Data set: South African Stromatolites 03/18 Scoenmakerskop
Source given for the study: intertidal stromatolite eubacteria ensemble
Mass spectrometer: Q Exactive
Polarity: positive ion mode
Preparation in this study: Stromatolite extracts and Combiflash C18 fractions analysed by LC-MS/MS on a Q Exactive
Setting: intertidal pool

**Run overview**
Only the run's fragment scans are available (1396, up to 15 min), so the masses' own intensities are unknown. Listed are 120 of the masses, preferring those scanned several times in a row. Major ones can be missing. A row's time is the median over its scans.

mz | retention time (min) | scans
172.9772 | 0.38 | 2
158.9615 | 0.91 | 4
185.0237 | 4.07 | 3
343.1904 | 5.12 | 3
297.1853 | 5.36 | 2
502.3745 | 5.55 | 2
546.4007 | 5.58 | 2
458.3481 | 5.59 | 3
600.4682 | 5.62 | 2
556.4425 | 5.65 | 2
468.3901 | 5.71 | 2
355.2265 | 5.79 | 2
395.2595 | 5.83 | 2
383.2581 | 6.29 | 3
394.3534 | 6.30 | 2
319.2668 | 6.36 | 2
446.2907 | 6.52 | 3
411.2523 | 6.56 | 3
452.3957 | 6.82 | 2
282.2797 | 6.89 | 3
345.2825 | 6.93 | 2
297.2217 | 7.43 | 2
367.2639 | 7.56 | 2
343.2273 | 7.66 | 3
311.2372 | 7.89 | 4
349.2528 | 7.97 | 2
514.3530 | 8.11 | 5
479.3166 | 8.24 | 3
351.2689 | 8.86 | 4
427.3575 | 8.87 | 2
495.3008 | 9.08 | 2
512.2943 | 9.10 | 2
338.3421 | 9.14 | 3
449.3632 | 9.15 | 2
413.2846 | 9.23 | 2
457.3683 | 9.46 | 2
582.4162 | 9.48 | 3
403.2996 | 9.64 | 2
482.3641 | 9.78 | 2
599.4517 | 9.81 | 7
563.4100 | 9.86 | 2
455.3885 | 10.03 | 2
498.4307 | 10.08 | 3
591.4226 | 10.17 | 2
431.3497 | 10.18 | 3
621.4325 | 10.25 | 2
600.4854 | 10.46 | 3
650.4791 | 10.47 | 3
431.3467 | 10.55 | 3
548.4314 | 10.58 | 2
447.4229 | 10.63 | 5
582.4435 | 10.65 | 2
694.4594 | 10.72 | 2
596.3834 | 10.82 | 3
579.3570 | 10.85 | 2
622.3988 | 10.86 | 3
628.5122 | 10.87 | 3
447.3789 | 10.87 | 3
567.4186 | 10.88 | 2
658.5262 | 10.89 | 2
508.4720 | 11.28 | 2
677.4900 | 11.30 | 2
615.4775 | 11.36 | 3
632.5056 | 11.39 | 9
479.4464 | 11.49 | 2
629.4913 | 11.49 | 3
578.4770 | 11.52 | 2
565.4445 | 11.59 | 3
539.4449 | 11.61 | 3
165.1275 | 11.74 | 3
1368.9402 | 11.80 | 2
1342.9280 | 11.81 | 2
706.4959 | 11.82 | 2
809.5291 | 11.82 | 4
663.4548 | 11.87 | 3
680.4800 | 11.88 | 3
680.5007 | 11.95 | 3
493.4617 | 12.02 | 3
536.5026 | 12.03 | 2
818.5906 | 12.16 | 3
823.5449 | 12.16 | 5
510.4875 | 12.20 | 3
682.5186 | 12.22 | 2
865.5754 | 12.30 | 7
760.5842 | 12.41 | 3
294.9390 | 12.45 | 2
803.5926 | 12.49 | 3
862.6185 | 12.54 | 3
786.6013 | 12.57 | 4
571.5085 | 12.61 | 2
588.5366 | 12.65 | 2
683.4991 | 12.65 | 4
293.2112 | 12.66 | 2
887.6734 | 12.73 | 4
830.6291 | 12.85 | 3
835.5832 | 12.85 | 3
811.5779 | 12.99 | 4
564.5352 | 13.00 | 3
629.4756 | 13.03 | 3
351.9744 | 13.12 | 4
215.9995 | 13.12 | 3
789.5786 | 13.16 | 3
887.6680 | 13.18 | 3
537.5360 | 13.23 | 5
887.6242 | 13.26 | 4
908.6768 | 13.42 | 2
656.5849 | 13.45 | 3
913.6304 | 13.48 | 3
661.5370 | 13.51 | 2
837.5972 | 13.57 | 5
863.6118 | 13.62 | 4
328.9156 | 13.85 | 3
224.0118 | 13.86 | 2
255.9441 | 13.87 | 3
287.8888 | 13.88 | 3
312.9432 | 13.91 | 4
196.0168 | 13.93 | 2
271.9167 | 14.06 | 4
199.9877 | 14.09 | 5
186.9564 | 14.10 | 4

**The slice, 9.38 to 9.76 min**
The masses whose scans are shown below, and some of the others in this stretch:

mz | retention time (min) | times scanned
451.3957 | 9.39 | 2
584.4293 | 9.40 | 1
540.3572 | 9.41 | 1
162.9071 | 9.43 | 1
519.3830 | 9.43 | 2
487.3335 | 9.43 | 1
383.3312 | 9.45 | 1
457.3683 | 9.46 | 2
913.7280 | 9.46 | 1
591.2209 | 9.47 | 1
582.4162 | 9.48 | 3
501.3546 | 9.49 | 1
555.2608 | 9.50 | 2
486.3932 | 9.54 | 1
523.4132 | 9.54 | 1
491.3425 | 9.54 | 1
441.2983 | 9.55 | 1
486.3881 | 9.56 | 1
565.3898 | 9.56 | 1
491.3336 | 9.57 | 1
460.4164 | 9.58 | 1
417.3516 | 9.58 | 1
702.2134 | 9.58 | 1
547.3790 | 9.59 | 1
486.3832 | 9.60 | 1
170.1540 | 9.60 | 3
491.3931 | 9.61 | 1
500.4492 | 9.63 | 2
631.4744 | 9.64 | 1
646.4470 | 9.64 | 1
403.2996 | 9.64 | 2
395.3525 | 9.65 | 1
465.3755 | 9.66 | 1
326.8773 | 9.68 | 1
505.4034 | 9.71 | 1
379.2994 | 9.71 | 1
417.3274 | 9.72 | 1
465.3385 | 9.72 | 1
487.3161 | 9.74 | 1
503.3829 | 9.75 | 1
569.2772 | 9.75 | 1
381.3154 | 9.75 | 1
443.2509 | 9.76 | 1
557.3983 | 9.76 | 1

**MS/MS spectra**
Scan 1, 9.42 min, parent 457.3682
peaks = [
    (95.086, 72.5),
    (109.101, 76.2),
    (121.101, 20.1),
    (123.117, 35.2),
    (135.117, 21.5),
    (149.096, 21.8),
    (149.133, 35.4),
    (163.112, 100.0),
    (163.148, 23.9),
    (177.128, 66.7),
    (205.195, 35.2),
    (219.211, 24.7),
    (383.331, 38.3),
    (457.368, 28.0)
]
Ion formula C30H49O3+; adduct and structure open.
Peaks: 95.086 C7H11+; 109.101 C8H13+; 123.117 C9H15+; 135.117 C10H15+; 149.096 C10H13O+; 149.133 C11H17+; 163.112 C11H15O+; 163.148 C12H19+; 177.128 C12H17O+; 205.195 C15H25+; 219.211 C16H27+; 383.331 C27H43O+ loss of C3H6O2; 457.368 precursor

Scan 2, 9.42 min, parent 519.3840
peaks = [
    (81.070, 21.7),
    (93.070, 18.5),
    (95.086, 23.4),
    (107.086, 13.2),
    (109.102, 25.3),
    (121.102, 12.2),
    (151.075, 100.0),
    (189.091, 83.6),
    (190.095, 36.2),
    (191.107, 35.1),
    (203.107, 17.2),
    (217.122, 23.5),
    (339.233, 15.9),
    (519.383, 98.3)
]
Best ion formula, uncertain: C33H52NaO3+. This ion alone may not settle the call.
Peaks: 81.070 C6H9+; 93.070 C7H9+; 95.086 C7H11+; 107.086 C8H11+; 109.102 C8H13+; 151.075 C9H11O2+; 189.091 C12H13O2+; 191.107 C12H15O2+; 203.107 C13H15O2+; 217.122 C14H17O2+; 339.233 C23H31O2+; 519.383 precursor

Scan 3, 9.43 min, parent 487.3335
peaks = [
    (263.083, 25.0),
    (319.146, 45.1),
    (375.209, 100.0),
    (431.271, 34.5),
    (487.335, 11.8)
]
Likely formula C30H47O3P ([M+H]+, ion C30H48O3P+).
Candidates for C30H47O3P [M+H]+, with the chance of each: CCP(=O)(Oc1ccc(C(C)(C)C)cc1C(C)(C)C)Oc1ccc(C(C)(C)C)cc1C(C)(C)C (in silico), p=8%; bis(2,4-ditert-butyl-6-methylphenyl) hydrogen phosphite, Cc1cc(C(C)(C)C)cc(C(C)(C)C)c1OP(O)Oc1c(C)cc(C(C)(C)C)cc1C(C)(C)C, p=6%; bis(2,4-ditert-butylphenyl) ethyl phosphite, CCOP(Oc1ccc(C(C)(C)C)cc1C(C)(C)C)Oc1ccc(C(C)(C)C)cc1C(C)(C)C, p=4%; bis(2,6-ditert-butyl-4-methylphenyl) hydrogen phosphite, Cc1cc(C(C)(C)C)c(OP(O)Oc2c(C(C)(C)C)cc(C)cc2C(C)(C)C)c(C(C)(C)C)c1, p=4%; something else, p=78%
Peaks: 263.083 C14H16O3P+; 319.146 C18H24O3P+; 375.209 C22H32O3P+; 431.271 C26H40O3P+ loss of C4H8; 487.335 precursor

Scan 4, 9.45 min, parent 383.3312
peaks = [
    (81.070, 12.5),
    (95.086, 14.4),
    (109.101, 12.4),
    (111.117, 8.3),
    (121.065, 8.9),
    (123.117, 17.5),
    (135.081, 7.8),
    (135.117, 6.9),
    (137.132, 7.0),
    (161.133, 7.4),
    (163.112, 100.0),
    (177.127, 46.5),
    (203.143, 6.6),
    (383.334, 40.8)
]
Likely formula C27H42O ([M+H]+, ion C27H43O+).
Candidates for C27H42O [M+H]+, with the chance of each: CC(C)=CCCC(C)C1CCC2C3CC=C4CC(=O)CCC4(C)C3CCC12C, p=11%; C=C(CCC(C)C1CCC2C3CCC4=C(CCC(=O)C4)C3CCC12C)C(C)C (in silico), p=3%; CC(C)=CCCC(C)C1CC(=O)C2=C3CCC4CCCCC4(C)C3CCC21C, p=3%; something else, p=83%
Peaks: 81.070 C6H9+; 95.086 C7H11+; 109.101 C8H13+; 111.117 C8H15+; 121.065 C8H9O+; 123.117 C9H15+; 135.081 C9H11O+; 135.117 C10H15+; 137.132 C10H17+; 161.133 C12H17+; 163.112 C11H15O+; 177.127 C12H17O+; 203.143 C14H19O+; 383.334 precursor

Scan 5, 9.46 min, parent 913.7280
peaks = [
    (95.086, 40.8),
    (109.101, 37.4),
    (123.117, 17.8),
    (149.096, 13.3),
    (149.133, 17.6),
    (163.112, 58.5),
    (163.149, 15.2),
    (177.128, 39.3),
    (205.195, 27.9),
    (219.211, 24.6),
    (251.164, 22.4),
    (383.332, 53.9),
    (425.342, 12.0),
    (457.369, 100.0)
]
Best ion formula, uncertain: C60H97O6+.
Peaks: 95.086 C7H11+; 109.101 C8H13+; 123.117 C9H15+; 149.096 C10H13O+; 149.133 C11H17+; 163.112 C11H15O+; 163.149 C12H19+; 177.128 C12H17O+; 205.195 C15H25+; 219.211 C16H27+; 251.164 C15H23O3+; 383.332 C27H43O+; 425.342 C29H45O2+; 457.369 C30H49O3+

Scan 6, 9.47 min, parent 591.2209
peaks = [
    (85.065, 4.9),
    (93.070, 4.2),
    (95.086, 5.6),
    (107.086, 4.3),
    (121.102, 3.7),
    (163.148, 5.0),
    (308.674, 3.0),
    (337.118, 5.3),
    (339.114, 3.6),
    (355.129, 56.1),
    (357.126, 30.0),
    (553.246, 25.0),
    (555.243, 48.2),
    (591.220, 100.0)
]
Mass differences fit HCl to 555.243. Small ions: 163.148 C12H19+, 107.086 C8H11+, 95.086 C7H11+, 93.070 C7H9+, 85.065 C5H9O+.

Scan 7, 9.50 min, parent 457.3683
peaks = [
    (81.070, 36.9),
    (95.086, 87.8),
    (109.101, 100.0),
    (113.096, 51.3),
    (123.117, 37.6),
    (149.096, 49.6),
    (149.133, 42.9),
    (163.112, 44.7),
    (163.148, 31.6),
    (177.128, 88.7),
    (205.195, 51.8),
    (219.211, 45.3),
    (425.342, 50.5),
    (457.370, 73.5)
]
Ion formula C30H49O3+; adduct and structure open.
Peaks: 81.070 C6H9+; 95.086 C7H11+; 109.101 C8H13+; 113.096 C7H13O+; 123.117 C9H15+; 149.096 C10H13O+; 149.133 C11H17+; 163.112 C11H15O+; 163.148 C12H19+; 177.128 C12H17O+; 205.195 C15H25+; 219.211 C16H27+; 425.342 C29H45O2+ loss of CH4O; 457.370 precursor

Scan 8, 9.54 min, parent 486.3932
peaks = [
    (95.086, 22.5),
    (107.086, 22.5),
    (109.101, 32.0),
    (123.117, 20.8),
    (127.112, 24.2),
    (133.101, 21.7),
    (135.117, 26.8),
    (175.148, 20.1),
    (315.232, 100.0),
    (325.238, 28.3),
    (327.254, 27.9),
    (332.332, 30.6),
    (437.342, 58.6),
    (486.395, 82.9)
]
Ranked ion formulas (unconfirmed): C31H52NO3+ 0.37. Small ions: 135.117 C10H15+, 133.101 C10H13+, 127.112 C8H15O+, 123.117 C9H15+, 109.101 C8H13+, 107.086 C8H11+, 95.086 C7H11+.

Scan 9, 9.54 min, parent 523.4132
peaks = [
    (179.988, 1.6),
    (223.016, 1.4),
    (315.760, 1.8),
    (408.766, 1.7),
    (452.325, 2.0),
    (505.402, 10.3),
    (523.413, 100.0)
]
Best ion formula, uncertain: C30H55N2O5+. A better scan would help confirm this.
Candidates for C30H54N2O5 [M+H]+, with the chance of each: CCCCCCCC(O)CCCCCCC(C(=O)O)C(O)CCC1(O)CCC(CC2=CCNC(N)=C2)C1, p=15%; CC(CCCNC(CCCCN)C(=O)O)C1CCC2C3C(O)CC4CC(O)CCC4(C)C3CC(O)C12C, p=8%; CC1=CC(C)C(O)CC(O)C(C)=CC(C)CC(C)CCC(C(C)C(=O)NCCCCN)OC(=O)C(C)C1 (in silico), p=5%; something else, p=72%
Peaks: 452.325 C25H44N2O5+•; 505.402 C30H53N2O4+ loss of H2O; 523.413 precursor

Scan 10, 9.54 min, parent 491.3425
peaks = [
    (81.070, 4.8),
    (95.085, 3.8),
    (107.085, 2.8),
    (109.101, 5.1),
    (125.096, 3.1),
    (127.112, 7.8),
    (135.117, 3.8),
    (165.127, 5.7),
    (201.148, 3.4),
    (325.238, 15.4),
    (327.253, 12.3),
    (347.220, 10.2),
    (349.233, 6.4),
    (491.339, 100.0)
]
Small ions: 135.117 C10H15+, 127.112 C8H15O+, 109.101 C8H13+, 107.085 C8H11+, 95.085 C7H11+, 81.070 C6H9+.

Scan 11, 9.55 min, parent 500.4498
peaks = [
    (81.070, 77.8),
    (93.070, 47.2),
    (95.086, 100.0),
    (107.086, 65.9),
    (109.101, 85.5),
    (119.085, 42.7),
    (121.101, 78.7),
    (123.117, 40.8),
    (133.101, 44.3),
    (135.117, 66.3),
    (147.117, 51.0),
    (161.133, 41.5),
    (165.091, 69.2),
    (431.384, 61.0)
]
Likely formula C33H54O2 ([M+NH4]+, ion C33H58NO2+).
Peaks: 81.070 C6H9+; 93.070 C7H9+; 95.086 C7H11+; 107.086 C8H11+; 109.101 C8H13+; 119.085 C9H11+; 123.117 C9H15+; 133.101 C10H13+; 135.117 C10H15+; 147.117 C11H15+; 161.133 C12H17+; 165.091 C10H13O2+

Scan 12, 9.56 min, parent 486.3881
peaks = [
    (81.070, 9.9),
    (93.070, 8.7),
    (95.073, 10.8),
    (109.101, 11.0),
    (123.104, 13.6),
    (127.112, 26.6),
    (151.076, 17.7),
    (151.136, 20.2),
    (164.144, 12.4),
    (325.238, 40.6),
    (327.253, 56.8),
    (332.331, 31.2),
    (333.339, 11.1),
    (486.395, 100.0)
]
Small ions: 164.144 C11H18N+, 127.112 C8H15O+, 109.101 C8H13+, 93.070 C7H9+, 81.070 C6H9+.

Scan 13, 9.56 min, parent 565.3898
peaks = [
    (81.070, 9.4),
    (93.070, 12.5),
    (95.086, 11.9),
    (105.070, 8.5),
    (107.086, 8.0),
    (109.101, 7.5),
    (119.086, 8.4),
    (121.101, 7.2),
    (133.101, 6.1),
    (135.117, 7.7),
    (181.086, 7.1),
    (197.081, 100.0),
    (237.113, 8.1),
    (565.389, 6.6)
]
Best ion formula, uncertain: C36H53O5+.
Peaks: 81.070 C6H9+; 93.070 C7H9+; 95.086 C7H11+; 105.070 C8H9+; 107.086 C8H11+; 109.101 C8H13+; 119.086 C9H11+; 133.101 C10H13+; 135.117 C10H15+; 181.086 C10H13O3+; 197.081 C10H13O4+; 237.113 C13H17O4+; 565.389 precursor

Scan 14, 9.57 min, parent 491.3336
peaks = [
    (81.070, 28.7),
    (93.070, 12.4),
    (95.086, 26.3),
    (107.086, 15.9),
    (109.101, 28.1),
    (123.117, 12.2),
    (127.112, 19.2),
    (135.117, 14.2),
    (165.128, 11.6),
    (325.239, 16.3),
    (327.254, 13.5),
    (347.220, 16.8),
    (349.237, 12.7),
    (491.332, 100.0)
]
Small ions: 165.128 C11H17O+, 135.117 C10H15+, 127.112 C8H15O+, 123.117 C9H15+, 109.101 C8H13+, 107.086 C8H11+, 95.086 C7H11+, 93.070 C7H9+, 81.070 C6H9+.

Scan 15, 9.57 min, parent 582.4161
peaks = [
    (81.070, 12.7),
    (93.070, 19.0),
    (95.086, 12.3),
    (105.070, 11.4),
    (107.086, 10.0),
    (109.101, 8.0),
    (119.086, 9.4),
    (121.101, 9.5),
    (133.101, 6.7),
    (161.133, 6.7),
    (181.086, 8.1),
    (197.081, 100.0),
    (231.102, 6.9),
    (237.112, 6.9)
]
Best ion formula, uncertain: C36H56NO5+. This ion alone may not settle the call.
Peaks: 81.070 C6H9+; 93.070 C7H9+; 95.086 C7H11+; 105.070 C8H9+; 107.086 C8H11+; 109.101 C8H13+; 119.086 C9H11+; 133.101 C10H13+; 161.133 C12H17+; 181.086 C10H13O3+; 197.081 C10H13O4+; 231.102 C14H15O3+; 237.112 C13H17O4+

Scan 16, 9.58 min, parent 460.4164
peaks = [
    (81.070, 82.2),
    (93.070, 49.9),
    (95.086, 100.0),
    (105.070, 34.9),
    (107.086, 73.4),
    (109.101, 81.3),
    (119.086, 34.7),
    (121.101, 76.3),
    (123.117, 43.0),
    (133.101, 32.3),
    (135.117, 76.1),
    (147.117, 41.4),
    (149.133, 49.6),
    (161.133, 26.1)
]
Likely formula C30H50O2 ([M+NH4]+, ion C30H54NO2+).
Candidates for C30H50O2 [M+NH4]+, with the chance of each: diepoxysqualene, CC(=CCCC=C(C)CCC=C(C)CCC1OC1(C)C)CCC=C(C)CCC1OC1(C)C, p=20%; CC(=CCCC=C(C)CCC1OC1(C)C)CCC=C(C)CCC=C(C)CCC1OC1(C)C, p=3%; something else, p=77%
Peaks: 81.070 C6H9+; 93.070 C7H9+; 95.086 C7H11+; 105.070 C8H9+; 107.086 C8H11+; 109.101 C8H13+; 119.086 C9H11+; 123.117 C9H15+; 133.101 C10H13+; 135.117 C10H15+; 147.117 C11H15+; 149.133 C11H17+; 161.133 C12H17+

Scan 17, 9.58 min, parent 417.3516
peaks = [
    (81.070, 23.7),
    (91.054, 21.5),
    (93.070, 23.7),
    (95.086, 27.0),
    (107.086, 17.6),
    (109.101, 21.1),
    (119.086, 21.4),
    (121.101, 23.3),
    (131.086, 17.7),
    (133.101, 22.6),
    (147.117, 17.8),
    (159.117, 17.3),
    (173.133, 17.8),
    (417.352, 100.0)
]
Ranked ion formulas (unconfirmed): C31H45+ 0.84. Under C31H45+: fragments: 173.133 C13H17+, 159.117 C12H15+, 147.117 C11H15+, 133.101 C10H13+, 131.086 C10H11+, 119.086 C9H11+, 109.101 C8H13+, 107.086 C8H11+, 95.086 C7H11+, 93.070 C7H9+, 91.054 C7H7+, 81.070 C6H9+.

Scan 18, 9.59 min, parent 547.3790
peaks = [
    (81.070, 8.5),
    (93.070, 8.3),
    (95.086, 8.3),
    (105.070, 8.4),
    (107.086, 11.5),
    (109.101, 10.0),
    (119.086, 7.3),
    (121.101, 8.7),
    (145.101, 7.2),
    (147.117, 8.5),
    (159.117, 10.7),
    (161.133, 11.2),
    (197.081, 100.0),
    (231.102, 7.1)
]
Best ion formula, uncertain: C36H51O4+. This ion alone may not settle the call.
Peaks: 81.070 C6H9+; 93.070 C7H9+; 95.086 C7H11+; 105.070 C8H9+; 107.086 C8H11+; 109.101 C8H13+; 119.086 C9H11+; 145.101 C11H13+; 147.117 C11H15+; 159.117 C12H15+; 161.133 C12H17+; 197.081 C10H13O4+; 231.102 C14H15O3+

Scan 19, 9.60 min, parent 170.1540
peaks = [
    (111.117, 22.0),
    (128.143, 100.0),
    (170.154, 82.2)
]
Likely formula C10H19NO ([M+H]+, ion C10H20NO+).
Candidates for C10H19NO [M+H]+, with the chance of each: 1-(azonan-1-yl)ethanone, CC(=O)N1CCCCCCCC1, p=27%; something else, p=73%
Peaks: 111.117 C8H15+ loss of C2H5NO; 128.143 C8H18N+ loss of C2H2O; 170.154 precursor

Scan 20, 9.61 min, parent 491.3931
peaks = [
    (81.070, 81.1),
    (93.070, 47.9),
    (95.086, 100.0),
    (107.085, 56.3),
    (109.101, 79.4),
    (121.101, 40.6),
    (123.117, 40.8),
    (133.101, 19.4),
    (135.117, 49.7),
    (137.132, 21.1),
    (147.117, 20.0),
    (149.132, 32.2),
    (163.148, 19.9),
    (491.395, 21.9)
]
Ranked ion formulas (unconfirmed): C27H55O7+ 0.49. Small ions: 163.148 C12H19+, 149.132 C11H17+, 147.117 C11H15+, 137.132 C10H17+, 135.117 C10H15+, 133.101 C10H13+, 123.117 C9H15+, 109.101 C8H13+, 107.085 C8H11+, 95.086 C7H11+, 93.070 C7H9+, 81.070 C6H9+.

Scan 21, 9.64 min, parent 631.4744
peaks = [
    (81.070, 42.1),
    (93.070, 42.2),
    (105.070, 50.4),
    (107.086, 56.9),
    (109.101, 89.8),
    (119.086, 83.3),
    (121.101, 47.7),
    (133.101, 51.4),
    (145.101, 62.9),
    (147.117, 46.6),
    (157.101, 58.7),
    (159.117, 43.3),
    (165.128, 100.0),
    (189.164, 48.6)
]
Ranked ion formulas (unconfirmed): C42H63O4+ 0.28. Small ions: 165.128 C11H17O+, 159.117 C12H15+, 157.101 C12H13+, 147.117 C11H15+, 145.101 C11H13+, 133.101 C10H13+, 119.086 C9H11+, 109.101 C8H13+, 107.086 C8H11+, 105.070 C8H9+, 93.070 C7H9+, 81.070 C6H9+.

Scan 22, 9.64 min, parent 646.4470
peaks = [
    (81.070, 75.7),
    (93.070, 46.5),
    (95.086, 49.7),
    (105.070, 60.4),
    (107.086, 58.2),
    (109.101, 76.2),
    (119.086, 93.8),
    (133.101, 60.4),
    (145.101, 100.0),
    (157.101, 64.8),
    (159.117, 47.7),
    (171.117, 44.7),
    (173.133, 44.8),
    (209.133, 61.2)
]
Best ion formula, uncertain: C41H60NO5+.
Peaks: 81.070 C6H9+; 93.070 C7H9+; 95.086 C7H11+; 105.070 C8H9+; 107.086 C8H11+; 109.101 C8H13+; 119.086 C9H11+; 133.101 C10H13+; 145.101 C11H13+; 157.101 C12H13+; 159.117 C12H15+; 171.117 C13H15+; 173.133 C13H17+; 209.133 C16H17+

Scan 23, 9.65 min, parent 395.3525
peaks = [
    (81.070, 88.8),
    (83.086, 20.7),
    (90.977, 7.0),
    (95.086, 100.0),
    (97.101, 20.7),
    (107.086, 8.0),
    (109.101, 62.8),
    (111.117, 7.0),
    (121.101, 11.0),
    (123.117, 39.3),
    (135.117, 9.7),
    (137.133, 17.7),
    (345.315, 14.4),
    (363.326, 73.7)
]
Ion formula C25H47O3+; adduct and structure open.
Peaks: 81.070 C6H9+; 83.086 C6H11+; 95.086 C7H11+; 97.101 C7H13+; 107.086 C8H11+; 109.101 C8H13+; 111.117 C8H15+; 123.117 C9H15+; 135.117 C10H15+; 137.133 C10H17+; 345.315 C24H41O+; 363.326 C24H43O2+ loss of CH4O

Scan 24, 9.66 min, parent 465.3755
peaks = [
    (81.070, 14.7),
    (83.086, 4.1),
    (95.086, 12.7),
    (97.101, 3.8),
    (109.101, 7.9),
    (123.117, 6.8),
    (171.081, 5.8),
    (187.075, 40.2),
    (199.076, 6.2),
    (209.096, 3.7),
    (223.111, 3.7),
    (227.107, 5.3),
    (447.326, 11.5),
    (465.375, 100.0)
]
Ranked ion formulas (unconfirmed): C32H49O2+ 0.44. Small ions: 123.117 C9H15+, 109.101 C8H13+, 97.101 C7H13+, 95.086 C7H11+, 83.086 C6H11+, 81.070 C6H9+.

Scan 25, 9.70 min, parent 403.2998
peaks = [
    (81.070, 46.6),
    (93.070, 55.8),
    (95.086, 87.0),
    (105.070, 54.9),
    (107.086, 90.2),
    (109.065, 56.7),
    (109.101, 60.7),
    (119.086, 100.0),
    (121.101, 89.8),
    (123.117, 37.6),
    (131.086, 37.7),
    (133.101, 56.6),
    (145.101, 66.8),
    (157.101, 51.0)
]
Best ion formula, uncertain: C27H40NaO+. This ion alone may not settle the call.
Peaks: 81.070 C6H9+; 93.070 C7H9+; 95.086 C7H11+; 105.070 C8H9+; 107.086 C8H11+; 109.065 C7H9O+; 109.101 C8H13+; 119.086 C9H11+; 123.117 C9H15+; 131.086 C10H11+; 133.101 C10H13+; 145.101 C11H13+; 157.101 C12H13+

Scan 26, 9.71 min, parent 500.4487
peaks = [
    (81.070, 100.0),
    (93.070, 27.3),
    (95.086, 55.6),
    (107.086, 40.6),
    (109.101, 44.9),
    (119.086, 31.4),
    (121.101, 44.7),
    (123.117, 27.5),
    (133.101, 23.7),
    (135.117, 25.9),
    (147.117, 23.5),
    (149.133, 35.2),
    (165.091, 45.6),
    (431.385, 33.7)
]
Likely formula C33H54O2 ([M+NH4]+, ion C33H58NO2+).
Peaks: 81.070 C6H9+; 93.070 C7H9+; 95.086 C7H11+; 107.086 C8H11+; 109.101 C8H13+; 119.086 C9H11+; 123.117 C9H15+; 133.101 C10H13+; 135.117 C10H15+; 147.117 C11H15+; 149.133 C11H17+; 165.091 C10H13O2+

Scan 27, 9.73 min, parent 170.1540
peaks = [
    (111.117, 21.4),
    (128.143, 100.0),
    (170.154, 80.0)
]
Likely formula C10H19NO ([M+H]+, ion C10H20NO+).
Peaks: 111.117 C8H15+ loss of C2H5NO; 128.143 C8H18N+ loss of C2H2O; 170.154 precursor

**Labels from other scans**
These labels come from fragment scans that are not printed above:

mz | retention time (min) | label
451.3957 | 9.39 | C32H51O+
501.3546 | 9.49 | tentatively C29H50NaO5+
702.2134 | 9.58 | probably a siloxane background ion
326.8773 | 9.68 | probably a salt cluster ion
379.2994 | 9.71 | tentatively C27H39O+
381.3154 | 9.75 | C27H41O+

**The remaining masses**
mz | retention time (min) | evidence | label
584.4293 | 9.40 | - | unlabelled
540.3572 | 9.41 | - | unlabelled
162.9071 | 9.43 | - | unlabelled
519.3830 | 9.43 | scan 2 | tentatively C33H52NaO3+
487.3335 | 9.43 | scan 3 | probably C30H47O3P [M+H]+
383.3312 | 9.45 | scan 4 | probably C27H42O [M+H]+
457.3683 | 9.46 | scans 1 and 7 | C30H49O3+
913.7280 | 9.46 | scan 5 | tentatively C60H97O6+
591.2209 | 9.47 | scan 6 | unlabelled
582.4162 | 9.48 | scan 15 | tentatively C36H56NO5+
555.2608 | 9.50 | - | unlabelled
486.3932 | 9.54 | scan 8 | unlabelled
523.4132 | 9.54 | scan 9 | tentatively C30H55N2O5+
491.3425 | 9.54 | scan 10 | unlabelled
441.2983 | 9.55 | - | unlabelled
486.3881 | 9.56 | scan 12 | unlabelled
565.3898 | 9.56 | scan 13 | tentatively C36H53O5+
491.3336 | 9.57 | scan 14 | unlabelled
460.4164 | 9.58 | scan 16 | probably C30H50O2 [M+NH4]+
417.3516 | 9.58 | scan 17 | unlabelled
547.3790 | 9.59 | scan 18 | tentatively C36H51O4+
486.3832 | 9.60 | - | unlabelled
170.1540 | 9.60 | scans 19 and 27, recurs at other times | probably C10H19NO [M+H]+ (perhaps background, or a peak's tail)
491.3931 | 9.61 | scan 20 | unlabelled
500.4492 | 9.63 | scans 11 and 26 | probably C33H54O2 [M+NH4]+
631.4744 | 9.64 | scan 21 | unlabelled
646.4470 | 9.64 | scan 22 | tentatively C41H60NO5+
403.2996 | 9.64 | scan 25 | tentatively C27H40NaO+
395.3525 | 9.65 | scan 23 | C25H47O3+
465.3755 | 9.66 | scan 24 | unlabelled
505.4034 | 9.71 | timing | probably [M+Na]+ of the molecule that gives 500.4492 (C33H54O2)
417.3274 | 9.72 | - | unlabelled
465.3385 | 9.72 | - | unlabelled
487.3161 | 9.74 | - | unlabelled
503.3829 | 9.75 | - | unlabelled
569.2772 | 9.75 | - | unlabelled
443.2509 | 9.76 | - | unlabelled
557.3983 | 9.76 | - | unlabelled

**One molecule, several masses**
- At 9.63 min, 2 masses probably come from one molecule, C33H54O2: 500.4492 [M+NH4]+ and 505.4034 [M+Na]+.